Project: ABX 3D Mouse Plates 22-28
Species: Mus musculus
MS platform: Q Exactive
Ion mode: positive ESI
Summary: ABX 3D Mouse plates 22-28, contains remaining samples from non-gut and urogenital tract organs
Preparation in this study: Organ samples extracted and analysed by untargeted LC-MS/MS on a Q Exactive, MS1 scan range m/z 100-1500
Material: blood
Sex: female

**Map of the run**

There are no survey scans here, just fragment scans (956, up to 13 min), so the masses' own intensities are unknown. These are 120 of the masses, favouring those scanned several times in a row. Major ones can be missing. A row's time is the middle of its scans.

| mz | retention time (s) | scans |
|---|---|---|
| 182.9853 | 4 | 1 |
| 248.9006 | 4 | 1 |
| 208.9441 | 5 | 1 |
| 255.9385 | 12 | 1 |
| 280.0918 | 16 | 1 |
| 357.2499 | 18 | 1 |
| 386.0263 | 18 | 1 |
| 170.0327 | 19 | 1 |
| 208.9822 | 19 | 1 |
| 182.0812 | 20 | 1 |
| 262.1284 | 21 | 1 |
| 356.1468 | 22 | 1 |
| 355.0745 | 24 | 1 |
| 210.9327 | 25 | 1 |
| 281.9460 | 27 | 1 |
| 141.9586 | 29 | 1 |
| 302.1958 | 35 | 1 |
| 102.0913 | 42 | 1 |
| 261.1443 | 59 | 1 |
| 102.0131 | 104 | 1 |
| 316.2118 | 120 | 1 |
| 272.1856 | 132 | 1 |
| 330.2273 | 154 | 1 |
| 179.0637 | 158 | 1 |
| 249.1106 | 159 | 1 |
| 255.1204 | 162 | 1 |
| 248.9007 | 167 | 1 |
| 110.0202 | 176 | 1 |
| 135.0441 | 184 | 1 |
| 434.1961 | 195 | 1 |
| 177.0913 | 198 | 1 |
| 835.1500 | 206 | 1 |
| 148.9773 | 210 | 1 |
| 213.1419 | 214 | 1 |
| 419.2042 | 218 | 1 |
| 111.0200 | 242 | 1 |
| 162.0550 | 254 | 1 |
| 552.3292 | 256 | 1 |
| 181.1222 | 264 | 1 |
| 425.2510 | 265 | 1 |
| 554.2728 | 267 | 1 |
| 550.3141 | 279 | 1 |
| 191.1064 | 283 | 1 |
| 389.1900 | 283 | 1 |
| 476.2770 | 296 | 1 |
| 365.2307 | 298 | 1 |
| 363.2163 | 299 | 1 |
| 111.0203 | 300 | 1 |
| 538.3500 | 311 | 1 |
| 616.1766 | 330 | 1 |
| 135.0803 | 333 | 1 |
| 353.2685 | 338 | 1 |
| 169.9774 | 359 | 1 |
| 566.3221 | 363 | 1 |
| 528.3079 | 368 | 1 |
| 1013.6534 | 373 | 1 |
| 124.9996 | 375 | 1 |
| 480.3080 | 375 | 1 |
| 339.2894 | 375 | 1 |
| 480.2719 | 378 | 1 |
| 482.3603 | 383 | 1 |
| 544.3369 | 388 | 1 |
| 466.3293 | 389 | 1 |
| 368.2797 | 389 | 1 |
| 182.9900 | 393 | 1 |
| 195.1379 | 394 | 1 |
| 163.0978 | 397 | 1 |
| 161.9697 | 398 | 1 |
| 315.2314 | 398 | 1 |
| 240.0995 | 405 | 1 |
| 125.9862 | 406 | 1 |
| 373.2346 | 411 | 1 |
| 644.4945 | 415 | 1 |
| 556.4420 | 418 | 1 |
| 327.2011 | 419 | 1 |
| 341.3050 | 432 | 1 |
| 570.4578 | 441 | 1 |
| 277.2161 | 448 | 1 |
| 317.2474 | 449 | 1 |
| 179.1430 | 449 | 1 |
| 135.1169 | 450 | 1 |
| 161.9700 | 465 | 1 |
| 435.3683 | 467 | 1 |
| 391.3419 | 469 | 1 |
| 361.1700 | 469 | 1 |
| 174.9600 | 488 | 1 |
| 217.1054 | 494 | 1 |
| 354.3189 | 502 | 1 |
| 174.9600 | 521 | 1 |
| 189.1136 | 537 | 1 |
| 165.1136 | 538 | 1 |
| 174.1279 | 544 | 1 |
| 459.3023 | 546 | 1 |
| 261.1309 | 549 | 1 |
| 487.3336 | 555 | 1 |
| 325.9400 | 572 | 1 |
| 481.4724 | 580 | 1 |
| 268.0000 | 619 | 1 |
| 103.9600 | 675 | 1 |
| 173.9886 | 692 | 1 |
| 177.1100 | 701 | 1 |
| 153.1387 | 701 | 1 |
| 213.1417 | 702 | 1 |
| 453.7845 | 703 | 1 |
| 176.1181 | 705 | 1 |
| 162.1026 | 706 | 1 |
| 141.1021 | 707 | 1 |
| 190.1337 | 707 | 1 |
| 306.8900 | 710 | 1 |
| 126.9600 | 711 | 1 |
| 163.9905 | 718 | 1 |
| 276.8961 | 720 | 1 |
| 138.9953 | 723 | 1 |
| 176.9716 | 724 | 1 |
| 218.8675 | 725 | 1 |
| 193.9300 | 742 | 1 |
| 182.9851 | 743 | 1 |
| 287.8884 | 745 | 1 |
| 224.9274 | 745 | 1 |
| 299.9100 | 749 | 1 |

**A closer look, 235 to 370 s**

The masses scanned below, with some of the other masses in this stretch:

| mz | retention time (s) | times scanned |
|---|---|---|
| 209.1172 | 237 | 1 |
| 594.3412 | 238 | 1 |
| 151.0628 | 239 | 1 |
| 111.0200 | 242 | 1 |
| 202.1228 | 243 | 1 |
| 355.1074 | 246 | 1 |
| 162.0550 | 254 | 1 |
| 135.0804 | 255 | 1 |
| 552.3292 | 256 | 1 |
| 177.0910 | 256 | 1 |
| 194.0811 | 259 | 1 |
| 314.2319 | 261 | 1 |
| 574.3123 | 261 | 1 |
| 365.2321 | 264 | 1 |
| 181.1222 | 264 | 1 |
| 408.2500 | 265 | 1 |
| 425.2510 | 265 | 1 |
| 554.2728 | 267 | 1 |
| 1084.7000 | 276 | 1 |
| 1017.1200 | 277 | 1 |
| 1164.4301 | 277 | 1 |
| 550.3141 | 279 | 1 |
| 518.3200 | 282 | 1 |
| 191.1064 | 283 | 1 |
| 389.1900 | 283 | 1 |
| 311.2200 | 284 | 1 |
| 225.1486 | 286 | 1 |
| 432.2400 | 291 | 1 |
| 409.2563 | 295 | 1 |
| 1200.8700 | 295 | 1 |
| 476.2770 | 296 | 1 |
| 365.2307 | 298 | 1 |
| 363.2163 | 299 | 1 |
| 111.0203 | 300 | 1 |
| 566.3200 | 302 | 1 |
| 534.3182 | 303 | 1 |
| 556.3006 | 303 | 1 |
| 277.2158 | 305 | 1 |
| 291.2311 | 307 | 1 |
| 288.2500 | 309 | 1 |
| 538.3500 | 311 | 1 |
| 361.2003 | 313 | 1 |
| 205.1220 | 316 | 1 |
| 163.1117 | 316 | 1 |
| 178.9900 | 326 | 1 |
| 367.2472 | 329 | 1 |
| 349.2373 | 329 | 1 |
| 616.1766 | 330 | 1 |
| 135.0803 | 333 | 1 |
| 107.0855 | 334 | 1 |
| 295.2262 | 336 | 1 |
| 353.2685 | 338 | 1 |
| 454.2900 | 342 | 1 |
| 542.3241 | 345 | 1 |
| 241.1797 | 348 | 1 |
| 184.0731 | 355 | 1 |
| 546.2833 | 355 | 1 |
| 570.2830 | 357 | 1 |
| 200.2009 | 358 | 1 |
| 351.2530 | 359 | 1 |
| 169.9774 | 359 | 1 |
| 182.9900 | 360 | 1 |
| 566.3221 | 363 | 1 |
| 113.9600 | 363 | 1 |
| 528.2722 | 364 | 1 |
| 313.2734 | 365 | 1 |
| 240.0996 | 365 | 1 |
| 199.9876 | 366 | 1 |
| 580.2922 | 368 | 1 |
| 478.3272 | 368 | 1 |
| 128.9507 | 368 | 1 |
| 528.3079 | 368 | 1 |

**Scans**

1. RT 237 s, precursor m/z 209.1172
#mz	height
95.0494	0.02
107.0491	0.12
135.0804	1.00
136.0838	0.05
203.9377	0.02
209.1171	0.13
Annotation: Ion formula C12H17O3+; adduct and structure open. (p = 0.99).
Assigned peaks: m/z 107.0491 C7H7O+ (loss of C5H10O2) | m/z 135.0804 C9H11O+ (loss of C3H6O2) | m/z 209.1171 C12H17O3+ (precursor)

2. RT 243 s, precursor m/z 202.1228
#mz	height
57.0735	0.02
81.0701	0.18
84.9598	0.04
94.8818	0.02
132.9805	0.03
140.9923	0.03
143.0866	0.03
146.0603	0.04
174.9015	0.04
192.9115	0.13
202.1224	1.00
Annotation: Ion formula C13H16NO+; adduct and structure open. A better scan would help confirm this.

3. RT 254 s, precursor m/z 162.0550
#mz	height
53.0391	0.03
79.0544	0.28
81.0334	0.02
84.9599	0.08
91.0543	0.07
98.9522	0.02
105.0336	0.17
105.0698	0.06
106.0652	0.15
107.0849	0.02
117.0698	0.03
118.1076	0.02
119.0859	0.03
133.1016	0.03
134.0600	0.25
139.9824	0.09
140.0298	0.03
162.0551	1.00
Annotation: Ion formula C9H8NO2+; adduct and structure open. (p = 1.00).
Assigned peaks: m/z 53.0391 C4H5+ (loss of C5H3NO2) | m/z 79.0544 C6H7+ (loss of C3HNO2) | m/z 81.0334 C5H5O+ (loss of C4H3NO) | m/z 91.0543 C7H7+ (loss of C2HNO2) | m/z 105.0336 C7H5O+ (loss of C2H3NO) | m/z 106.0652 C7H8N+ (loss of C2O2) | m/z 134.0600 C8H8NO+ (loss of CO) | m/z 162.0551 C9H8NO2+ (precursor)

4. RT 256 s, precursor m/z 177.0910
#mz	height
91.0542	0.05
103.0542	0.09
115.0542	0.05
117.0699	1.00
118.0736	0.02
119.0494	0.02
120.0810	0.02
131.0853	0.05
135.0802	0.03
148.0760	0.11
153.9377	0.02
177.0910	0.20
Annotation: C11H13O2+; most likely C11H12O2 as [M+H]+. No structure assigned. (p = 0.70).
Assigned peaks: m/z 91.0542 C7H7+ (loss of C4H6O2) | m/z 103.0542 C8H7+ (loss of C3H6O2) | m/z 115.0542 C9H7+ (loss of C2H6O2) | m/z 117.0699 C9H9+ (loss of C2H4O2) | m/z 131.0853 C10H11+ (loss of CH2O2) | m/z 177.0910 C11H13O2+ (precursor)
Structure candidates for C11H12O2 [M+H]+, most likely first: Cinnamyl acetate, CC(=O)OCC=Cc1ccccc1 (34%) | not listed (66%)

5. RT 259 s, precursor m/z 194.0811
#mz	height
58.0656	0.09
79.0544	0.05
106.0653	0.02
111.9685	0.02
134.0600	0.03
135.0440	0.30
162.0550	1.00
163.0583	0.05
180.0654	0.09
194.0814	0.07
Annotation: C10H12NO3+; most likely C10H11NO3 as [M+H]+. No structure assigned. (p = 0.84).
Assigned peaks: m/z 58.0656 C3H8N+ (loss of C7H4O3) | m/z 79.0544 C6H7+ (loss of C4H5NO3) | m/z 135.0440 C8H7O2+ (loss of C2H5NO) | m/z 162.0550 C9H8NO2+ (loss of CH4O) | m/z 180.0654 C9H10NO3+ (loss of CH2) | m/z 194.0814 C10H12NO3+ (precursor)

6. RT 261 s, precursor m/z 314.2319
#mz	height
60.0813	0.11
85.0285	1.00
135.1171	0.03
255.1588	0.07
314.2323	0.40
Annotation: [M]+ of CAR 10:1, C17H32NO4; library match, given at the level the spectrum supports. Compound class: acylcarnitine.
Assigned peaks: m/z 60.0813 C3H10N+ | m/z 85.0285 C4H5O2+ | m/z 135.1171 C10H15+ (loss of C7H17NO4) | m/z 255.1588 C14H23O4+ (loss of C3H9N) | m/z 314.2323 C17H32NO4+ (precursor)

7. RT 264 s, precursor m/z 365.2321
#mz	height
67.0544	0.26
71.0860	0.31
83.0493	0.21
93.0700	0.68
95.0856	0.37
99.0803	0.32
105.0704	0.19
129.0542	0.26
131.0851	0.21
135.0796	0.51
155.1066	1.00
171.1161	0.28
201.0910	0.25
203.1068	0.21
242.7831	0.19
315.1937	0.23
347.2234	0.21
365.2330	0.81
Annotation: Ion formula C21H33O5+; adduct and structure open. (p = 0.99).
Assigned peaks: m/z 67.0544 C5H7+ | m/z 71.0860 C5H11+ | m/z 83.0493 C5H7O+ | m/z 93.0700 C7H9+ | m/z 95.0856 C7H11+ | m/z 99.0803 C6H11O+ | m/z 105.0704 C8H9+ | m/z 129.0542 C6H9O3+ | m/z 131.0851 C10H11+ | m/z 135.0796 C9H11O+ | m/z 155.1066 C9H15O2+ | m/z 171.1161 C13H15+ (loss of C8H18O5) | m/z 203.1068 C13H15O2+ (loss of C8H18O3) | m/z 365.2330 C21H33O5+ (precursor)

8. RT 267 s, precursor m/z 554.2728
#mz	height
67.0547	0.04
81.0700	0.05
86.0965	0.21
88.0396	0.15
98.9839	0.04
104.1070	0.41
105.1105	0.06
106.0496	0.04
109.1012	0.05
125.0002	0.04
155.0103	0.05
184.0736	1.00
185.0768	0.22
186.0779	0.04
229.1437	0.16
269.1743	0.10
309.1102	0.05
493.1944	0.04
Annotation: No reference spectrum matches. No confident formula. Small ions: 104.1070 C5H14NO+, 88.0396 C3H6NO2+, 86.0965 C5H12N+.

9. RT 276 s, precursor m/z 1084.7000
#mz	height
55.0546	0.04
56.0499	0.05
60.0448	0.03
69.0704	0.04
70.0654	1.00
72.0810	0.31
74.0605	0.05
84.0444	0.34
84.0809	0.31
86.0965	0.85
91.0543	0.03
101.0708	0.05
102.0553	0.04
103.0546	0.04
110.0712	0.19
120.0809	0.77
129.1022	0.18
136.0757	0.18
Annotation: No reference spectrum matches. No confident formula. Small ions: 136.0757 C8H10NO+, 129.1022 C6H13N2O+, 120.0809 C8H10N+, 110.0712 C5H8N3+, 101.0708 C4H9N2O+, 86.0965 C5H12N+, 84.0809 C5H10N+, 84.0444 C4H6NO+, 74.0605 C3H8NO+, 72.0810 C4H10N+, 70.0654 C4H8N+.

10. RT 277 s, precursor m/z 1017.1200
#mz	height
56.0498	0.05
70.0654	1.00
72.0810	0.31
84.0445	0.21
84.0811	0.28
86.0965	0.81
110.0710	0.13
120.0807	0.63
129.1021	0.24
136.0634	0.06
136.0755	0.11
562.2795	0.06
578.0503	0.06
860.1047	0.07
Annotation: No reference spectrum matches. No confident formula. Small ions: 136.0755 C8H10NO+, 129.1021 C6H13N2O+, 120.0807 C8H10N+, 110.0710 C5H8N3+, 86.0965 C5H12N+, 84.0811 C5H10N+, 84.0445 C4H6NO+, 72.0810 C4H10N+, 70.0654 C4H8N+.

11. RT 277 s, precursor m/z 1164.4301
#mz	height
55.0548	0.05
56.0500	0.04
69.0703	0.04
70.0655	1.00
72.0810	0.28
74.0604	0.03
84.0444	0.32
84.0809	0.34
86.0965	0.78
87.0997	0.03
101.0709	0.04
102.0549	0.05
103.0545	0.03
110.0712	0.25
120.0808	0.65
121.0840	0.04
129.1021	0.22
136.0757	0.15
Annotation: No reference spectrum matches. No confident formula. Small ions: 136.0757 C8H10NO+, 129.1021 C6H13N2O+, 120.0808 C8H10N+, 110.0712 C5H8N3+, 86.0965 C5H12N+, 84.0809 C5H10N+, 84.0444 C4H6NO+, 72.0810 C4H10N+, 70.0655 C4H8N+.

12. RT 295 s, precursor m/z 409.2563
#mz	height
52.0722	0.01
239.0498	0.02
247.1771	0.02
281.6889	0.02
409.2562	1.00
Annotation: Tentative composition C21H38NaO6+. Another ion of the same compound would help confirm this.

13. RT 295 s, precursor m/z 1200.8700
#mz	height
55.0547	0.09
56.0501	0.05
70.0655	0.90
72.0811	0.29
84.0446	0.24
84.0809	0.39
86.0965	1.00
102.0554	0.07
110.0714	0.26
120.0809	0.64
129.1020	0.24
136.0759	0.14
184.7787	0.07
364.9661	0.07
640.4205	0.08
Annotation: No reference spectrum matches. No confident formula. Small ions: 136.0759 C8H10NO+, 129.1020 C6H13N2O+, 120.0809 C8H10N+, 110.0714 C5H8N3+, 102.0554 C4H8NO2+, 86.0965 C5H12N+, 84.0809 C5H10N+, 84.0446 C4H6NO+, 72.0811 C4H10N+, 70.0655 C4H8N+, 55.0547 C4H7+.

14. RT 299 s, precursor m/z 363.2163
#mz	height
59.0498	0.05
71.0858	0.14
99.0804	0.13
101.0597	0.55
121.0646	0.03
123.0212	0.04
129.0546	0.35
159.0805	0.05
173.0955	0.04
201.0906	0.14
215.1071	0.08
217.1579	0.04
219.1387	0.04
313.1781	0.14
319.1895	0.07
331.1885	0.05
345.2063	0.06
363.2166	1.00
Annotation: Ion formula C21H31O5+; adduct and structure open. (p = 0.93). Class: Fatty Acyls.
Assigned peaks: m/z 59.0498 C3H7O+ | m/z 71.0858 C5H11+ | m/z 99.0804 C6H11O+ | m/z 101.0597 C5H9O2+ | m/z 121.0646 C8H9O+ | m/z 129.0546 C6H9O3+ | m/z 159.0805 C11H11O+ | m/z 173.0955 C12H13O+ (loss of C9H18O4) | m/z 201.0906 C13H13O2+ (loss of C8H18O3) | m/z 215.1071 C14H15O2+ (loss of C7H16O3) | m/z 217.1579 C15H21O+ (loss of C6H10O4) | m/z 219.1387 C14H19O2+ (loss of C7H12O3) | m/z 319.1895 C19H27O4+ (loss of C2H4O) | m/z 345.2063 C21H29O4+ (loss of H2O) | m/z 363.2166 C21H31O5+ (precursor)
Structure candidates for C21H30O5 [M+H]+, most likely first: CCCCCC(=O)C=CC1C(O)CC(=O)C1CC#CCCCC(=O)OC (11%) | CCCCCC(=O)C=CC1(O)CC(=O)C=C1CC=CCCCC(=O)OC (5%) | not listed (84%)

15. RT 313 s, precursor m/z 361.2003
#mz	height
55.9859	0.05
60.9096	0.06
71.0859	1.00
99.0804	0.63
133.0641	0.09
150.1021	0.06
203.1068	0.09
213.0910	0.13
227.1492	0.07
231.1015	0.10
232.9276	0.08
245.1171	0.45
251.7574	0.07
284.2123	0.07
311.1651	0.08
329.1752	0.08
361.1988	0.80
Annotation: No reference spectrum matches. Ranked ion formulas (unconfirmed): C21H29O5+ 0.72. Top candidate: [M+H]+ of C21H28O5. If C21H29O5+: assigned ions: 329.1752 C20H25O4+, 311.1651 C20H23O3+, 245.1171 C15H17O3+, 231.1015 C14H15O3+, 213.0910 C14H13O2+, 203.1068 C13H15O2+, 133.0641 C9H9O+, 99.0804 C6H11O+, 71.0859 C5H11+.

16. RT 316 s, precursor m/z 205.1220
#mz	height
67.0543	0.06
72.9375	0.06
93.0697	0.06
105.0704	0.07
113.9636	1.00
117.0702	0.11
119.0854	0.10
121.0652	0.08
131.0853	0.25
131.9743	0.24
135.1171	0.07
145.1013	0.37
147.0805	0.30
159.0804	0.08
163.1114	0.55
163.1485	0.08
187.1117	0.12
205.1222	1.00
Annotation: Ion formula C13H17O2+; adduct and structure open. (p = 0.99).
Assigned peaks: m/z 67.0543 C5H7+ (loss of C8H10O2) | m/z 93.0697 C7H9+ (loss of C6H8O2) | m/z 105.0704 C8H9+ (loss of C5H8O2) | m/z 117.0702 C9H9+ (loss of C4H8O2) | m/z 119.0854 C9H11+ (loss of C4H6O2) | m/z 121.0652 C8H9O+ (loss of C5H8O) | m/z 131.0853 C10H11+ (loss of C3H6O2) | m/z 135.1171 C10H15+ (loss of C3H2O2) | m/z 145.1013 C11H13+ (loss of C2H4O2) | m/z 147.0805 C10H11O+ (loss of C3H6O) | m/z 159.0804 C11H11O+ (loss of C2H6O) | m/z 163.1114 C11H15O+ (loss of C2H2O) | m/z 187.1117 C13H15O+ (loss of H2O) | m/z 205.1222 C13H17O2+ (precursor)

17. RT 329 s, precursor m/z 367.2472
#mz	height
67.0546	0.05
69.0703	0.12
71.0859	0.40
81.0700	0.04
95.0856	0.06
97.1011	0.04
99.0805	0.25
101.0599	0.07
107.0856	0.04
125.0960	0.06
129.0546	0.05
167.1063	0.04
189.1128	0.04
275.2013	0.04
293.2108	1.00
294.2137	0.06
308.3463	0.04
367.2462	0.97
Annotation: Ion formula C21H35O5+; adduct and structure open. (p = 0.96).
Assigned peaks: m/z 67.0546 C5H7+ | m/z 69.0703 C5H9+ | m/z 71.0859 C5H11+ | m/z 95.0856 C7H11+ | m/z 97.1011 C7H13+ | m/z 99.0805 C6H11O+ | m/z 101.0599 C5H9O2+ | m/z 107.0856 C8H11+ | m/z 125.0960 C8H13O+ | m/z 129.0546 C6H9O3+ | m/z 167.1063 C10H15O2+ | m/z 275.2013 C18H27O2+ (loss of C3H8O3) | m/z 293.2108 C18H29O3+ (loss of C3H6O2) | m/z 367.2462 C21H35O5+ (precursor)

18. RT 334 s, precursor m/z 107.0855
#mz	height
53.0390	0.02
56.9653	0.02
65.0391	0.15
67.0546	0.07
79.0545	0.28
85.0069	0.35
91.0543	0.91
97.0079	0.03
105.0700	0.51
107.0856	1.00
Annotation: Ion formula C8H11+; adduct and structure open. (p = 1.00).
Assigned peaks: m/z 65.0391 C5H5+ (loss of C3H6) | m/z 67.0546 C5H7+ (loss of C3H4) | m/z 79.0545 C6H7+ (loss of C2H4) | m/z 91.0543 C7H7+ (loss of CH4) | m/z 107.0856 C8H11+ (precursor)
Structure candidates for C8H12O [M+H-H2O]+, most likely first: 2,5-dimethylcyclohexa-2,4-dien-1-ol, CC1=CC=C(C)C(O)C1 (7%) | 1,5-dimethylcyclohexa-2,4-dien-1-ol, CC1=CC=CC(C)(O)C1 (6%) | 1,4-dimethylcyclohexa-2,4-dien-1-ol, CC1=CCC(C)(O)C=C1 (5%) | not listed (82%)

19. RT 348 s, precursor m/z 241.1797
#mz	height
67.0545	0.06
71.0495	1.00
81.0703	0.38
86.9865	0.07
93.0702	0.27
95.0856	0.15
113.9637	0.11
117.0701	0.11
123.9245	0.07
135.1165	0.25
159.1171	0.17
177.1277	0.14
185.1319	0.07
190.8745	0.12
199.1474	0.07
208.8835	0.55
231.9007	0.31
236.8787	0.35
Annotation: Ion formula C14H25O3+; adduct and structure open. (p = 0.99).
Assigned peaks: m/z 67.0545 C5H7+ (loss of C9H18O3) | m/z 71.0495 C4H7O+ (loss of C10H18O2) | m/z 81.0703 C6H9+ (loss of C8H16O3) | m/z 93.0702 C7H9+ (loss of C7H16O3) | m/z 95.0856 C7H11+ (loss of C7H14O3) | m/z 117.0701 C9H9+ | m/z 135.1165 C10H15+ (loss of C4H10O3) | m/z 159.1171 C12H15+ | m/z 177.1277 C12H17O+

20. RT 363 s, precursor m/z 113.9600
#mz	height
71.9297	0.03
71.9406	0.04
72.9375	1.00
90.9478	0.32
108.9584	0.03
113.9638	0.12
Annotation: Likely inorganic or metal-containing ion. (p = 0.80)

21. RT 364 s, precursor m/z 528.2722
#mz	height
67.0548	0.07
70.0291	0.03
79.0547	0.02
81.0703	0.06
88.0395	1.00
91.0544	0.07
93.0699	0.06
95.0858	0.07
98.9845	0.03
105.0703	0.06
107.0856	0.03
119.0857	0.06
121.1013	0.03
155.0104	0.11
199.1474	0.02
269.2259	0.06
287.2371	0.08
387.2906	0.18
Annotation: Tentative composition C26H43NO8P+. Another ion of the same compound would help confirm this. (p = 0.72).
Assigned peaks: m/z 67.0548 C5H7+ | m/z 81.0703 C6H9+ | m/z 88.0395 C3H6NO2+ | m/z 91.0544 C7H7+ | m/z 93.0699 C7H9+ | m/z 95.0858 C7H11+ | m/z 105.0703 C8H9+ | m/z 119.0857 C9H11+ | m/z 155.0104 C3H8O5P+ | m/z 269.2259 C20H29+ | m/z 287.2371 C20H31O+ | m/z 387.2906 C25H39O3+ (loss of CH4NO5P)

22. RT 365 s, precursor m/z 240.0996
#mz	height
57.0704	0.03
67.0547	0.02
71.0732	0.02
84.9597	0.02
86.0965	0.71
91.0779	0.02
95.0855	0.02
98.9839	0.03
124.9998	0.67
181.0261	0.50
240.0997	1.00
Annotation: [M]+ of C8H19NO5P; a weak lead is C[N+](C)(C)CCOP(=O)(O)OCCC=O or something close to it. (p = 0.50). Class: Organic phosphoric acids and derivatives.
Assigned peaks: m/z 57.0704 C4H9+ (loss of C4H10NO5P) | m/z 86.0965 C5H12N+ (loss of C3H7O5P) | m/z 98.9839 H4O4P+ (loss of C8H15NO) | m/z 124.9998 C2H6O4P+ (loss of C6H13NO) | m/z 181.0261 C5H10O5P+ (loss of C3H9N) | m/z 240.0997 C8H19NO5P+ (precursor)

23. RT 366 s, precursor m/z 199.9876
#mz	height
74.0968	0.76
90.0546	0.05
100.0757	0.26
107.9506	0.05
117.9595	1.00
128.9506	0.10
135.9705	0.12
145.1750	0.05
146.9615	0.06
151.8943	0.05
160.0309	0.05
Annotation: Likely inorganic or metal-containing ion. (p = 0.80)

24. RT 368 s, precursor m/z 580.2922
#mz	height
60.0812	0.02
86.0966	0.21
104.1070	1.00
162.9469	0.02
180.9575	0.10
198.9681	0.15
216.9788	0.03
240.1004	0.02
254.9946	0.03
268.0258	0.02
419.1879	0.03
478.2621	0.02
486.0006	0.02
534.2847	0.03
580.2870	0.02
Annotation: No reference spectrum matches. No confident formula. Small ions: 104.1070 C5H14NO+, 86.0966 C5H12N+.

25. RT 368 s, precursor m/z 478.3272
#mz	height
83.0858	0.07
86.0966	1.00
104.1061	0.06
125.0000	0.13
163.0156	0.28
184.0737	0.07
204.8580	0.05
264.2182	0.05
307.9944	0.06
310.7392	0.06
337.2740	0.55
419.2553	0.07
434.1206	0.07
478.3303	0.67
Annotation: Ion formula C24H49NO6P+; adduct and structure open. (p = 0.98).
Assigned peaks: m/z 83.0858 C6H11+ | m/z 86.0966 C5H12N+ | m/z 104.1061 C5H14NO+ | m/z 125.0000 C2H6O4P+ | m/z 163.0156 C5H8O4P+ | m/z 184.0737 C5H15NO4P+ | m/z 337.2740 C21H37O3+ | m/z 419.2553 C21H40O6P+ (loss of C3H9N) | m/z 478.3303 C24H49NO6P+ (precursor)

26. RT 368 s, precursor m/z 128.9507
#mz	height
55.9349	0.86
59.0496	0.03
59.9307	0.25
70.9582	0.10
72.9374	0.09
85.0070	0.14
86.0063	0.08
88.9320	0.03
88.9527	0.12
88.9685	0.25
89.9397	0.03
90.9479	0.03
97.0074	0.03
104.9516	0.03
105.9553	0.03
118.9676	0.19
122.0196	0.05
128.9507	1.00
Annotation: Likely inorganic or metal-containing ion. (p = 0.80)

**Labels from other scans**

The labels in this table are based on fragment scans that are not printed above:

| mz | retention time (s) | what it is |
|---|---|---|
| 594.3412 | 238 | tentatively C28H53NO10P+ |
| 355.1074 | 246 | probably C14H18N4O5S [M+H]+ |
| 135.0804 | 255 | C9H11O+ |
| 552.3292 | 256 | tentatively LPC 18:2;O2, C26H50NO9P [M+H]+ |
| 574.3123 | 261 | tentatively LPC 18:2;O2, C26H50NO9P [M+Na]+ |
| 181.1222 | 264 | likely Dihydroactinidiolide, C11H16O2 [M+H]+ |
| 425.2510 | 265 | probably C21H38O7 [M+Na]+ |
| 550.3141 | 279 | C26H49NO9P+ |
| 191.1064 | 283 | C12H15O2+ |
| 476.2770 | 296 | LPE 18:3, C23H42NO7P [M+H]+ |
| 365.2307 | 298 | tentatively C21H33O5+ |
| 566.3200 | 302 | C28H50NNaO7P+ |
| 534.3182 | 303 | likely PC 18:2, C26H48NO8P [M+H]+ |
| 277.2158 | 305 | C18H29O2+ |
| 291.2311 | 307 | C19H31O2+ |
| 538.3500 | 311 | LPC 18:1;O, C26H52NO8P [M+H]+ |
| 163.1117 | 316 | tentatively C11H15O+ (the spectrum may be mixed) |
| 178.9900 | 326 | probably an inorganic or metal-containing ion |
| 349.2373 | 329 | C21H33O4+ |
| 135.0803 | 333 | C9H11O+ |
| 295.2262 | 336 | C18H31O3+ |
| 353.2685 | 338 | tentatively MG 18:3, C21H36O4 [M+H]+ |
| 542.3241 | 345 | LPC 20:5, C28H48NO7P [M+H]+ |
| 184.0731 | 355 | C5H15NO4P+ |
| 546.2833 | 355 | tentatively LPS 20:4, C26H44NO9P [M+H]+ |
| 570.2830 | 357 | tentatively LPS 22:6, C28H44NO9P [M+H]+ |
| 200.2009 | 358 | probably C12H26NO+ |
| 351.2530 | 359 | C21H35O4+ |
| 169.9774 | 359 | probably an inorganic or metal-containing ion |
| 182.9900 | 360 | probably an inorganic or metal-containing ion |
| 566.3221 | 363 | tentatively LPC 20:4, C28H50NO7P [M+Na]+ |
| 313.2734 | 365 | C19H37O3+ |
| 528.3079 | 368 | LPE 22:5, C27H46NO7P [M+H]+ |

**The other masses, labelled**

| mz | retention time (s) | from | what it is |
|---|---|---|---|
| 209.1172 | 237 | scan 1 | C12H17O3+ |
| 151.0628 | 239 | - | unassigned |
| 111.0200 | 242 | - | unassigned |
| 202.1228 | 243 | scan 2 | probably C13H16NO+ |
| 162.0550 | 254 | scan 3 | C9H8NO2+ |
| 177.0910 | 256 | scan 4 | probably C11H12O2 [M+H]+ |
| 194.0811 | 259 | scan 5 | probably C10H11NO3 [M+H]+ |
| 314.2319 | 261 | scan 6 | putatively CAR 10:1, C17H32NO4 [M]+ |
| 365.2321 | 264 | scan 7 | C21H33O5+ |
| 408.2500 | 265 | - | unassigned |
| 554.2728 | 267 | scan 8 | unassigned |
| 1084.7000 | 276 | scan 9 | unassigned |
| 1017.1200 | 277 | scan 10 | unassigned |
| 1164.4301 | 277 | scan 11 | unassigned |
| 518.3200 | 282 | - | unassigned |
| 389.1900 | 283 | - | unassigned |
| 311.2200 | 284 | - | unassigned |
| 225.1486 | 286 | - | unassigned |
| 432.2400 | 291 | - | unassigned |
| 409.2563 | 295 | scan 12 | tentatively C21H38NaO6+ |
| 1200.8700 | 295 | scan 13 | unassigned |
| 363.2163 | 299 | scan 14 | C21H31O5+ |
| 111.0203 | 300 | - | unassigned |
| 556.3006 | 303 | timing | probably [M+Na]+ of the molecule that gives 534.3182 (likely PC 18:2) |
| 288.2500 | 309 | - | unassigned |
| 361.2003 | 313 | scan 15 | unassigned |
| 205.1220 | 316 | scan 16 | C13H17O2+ |
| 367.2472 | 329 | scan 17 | C21H35O5+ |
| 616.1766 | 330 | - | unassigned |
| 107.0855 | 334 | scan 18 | C8H11+ |
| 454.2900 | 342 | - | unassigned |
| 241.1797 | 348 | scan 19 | C14H25O3+ |
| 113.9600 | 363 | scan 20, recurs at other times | probably an inorganic or metal-containing ion (perhaps background, or a peak's tail) |
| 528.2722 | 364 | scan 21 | tentatively C26H43NO8P+ |
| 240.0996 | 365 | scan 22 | tentatively C[N+](C)(C)CCOP(=O)(O)OCCC=O or an isomer, C8H19NO5P [M]+ |
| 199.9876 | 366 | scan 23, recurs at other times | probably an inorganic or metal-containing ion (perhaps background, or a peak's tail) |
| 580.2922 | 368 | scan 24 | unassigned |
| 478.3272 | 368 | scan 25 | C24H49NO6P+ |
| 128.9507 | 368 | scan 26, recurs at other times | probably an inorganic or metal-containing ion (perhaps background, or a peak's tail) |

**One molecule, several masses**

- At 303 s, 2 masses probably come from one molecule, likely PC 18:2 (C26H48NO8P): 534.3182 [M+H]+ and 556.3006 [M+Na]+.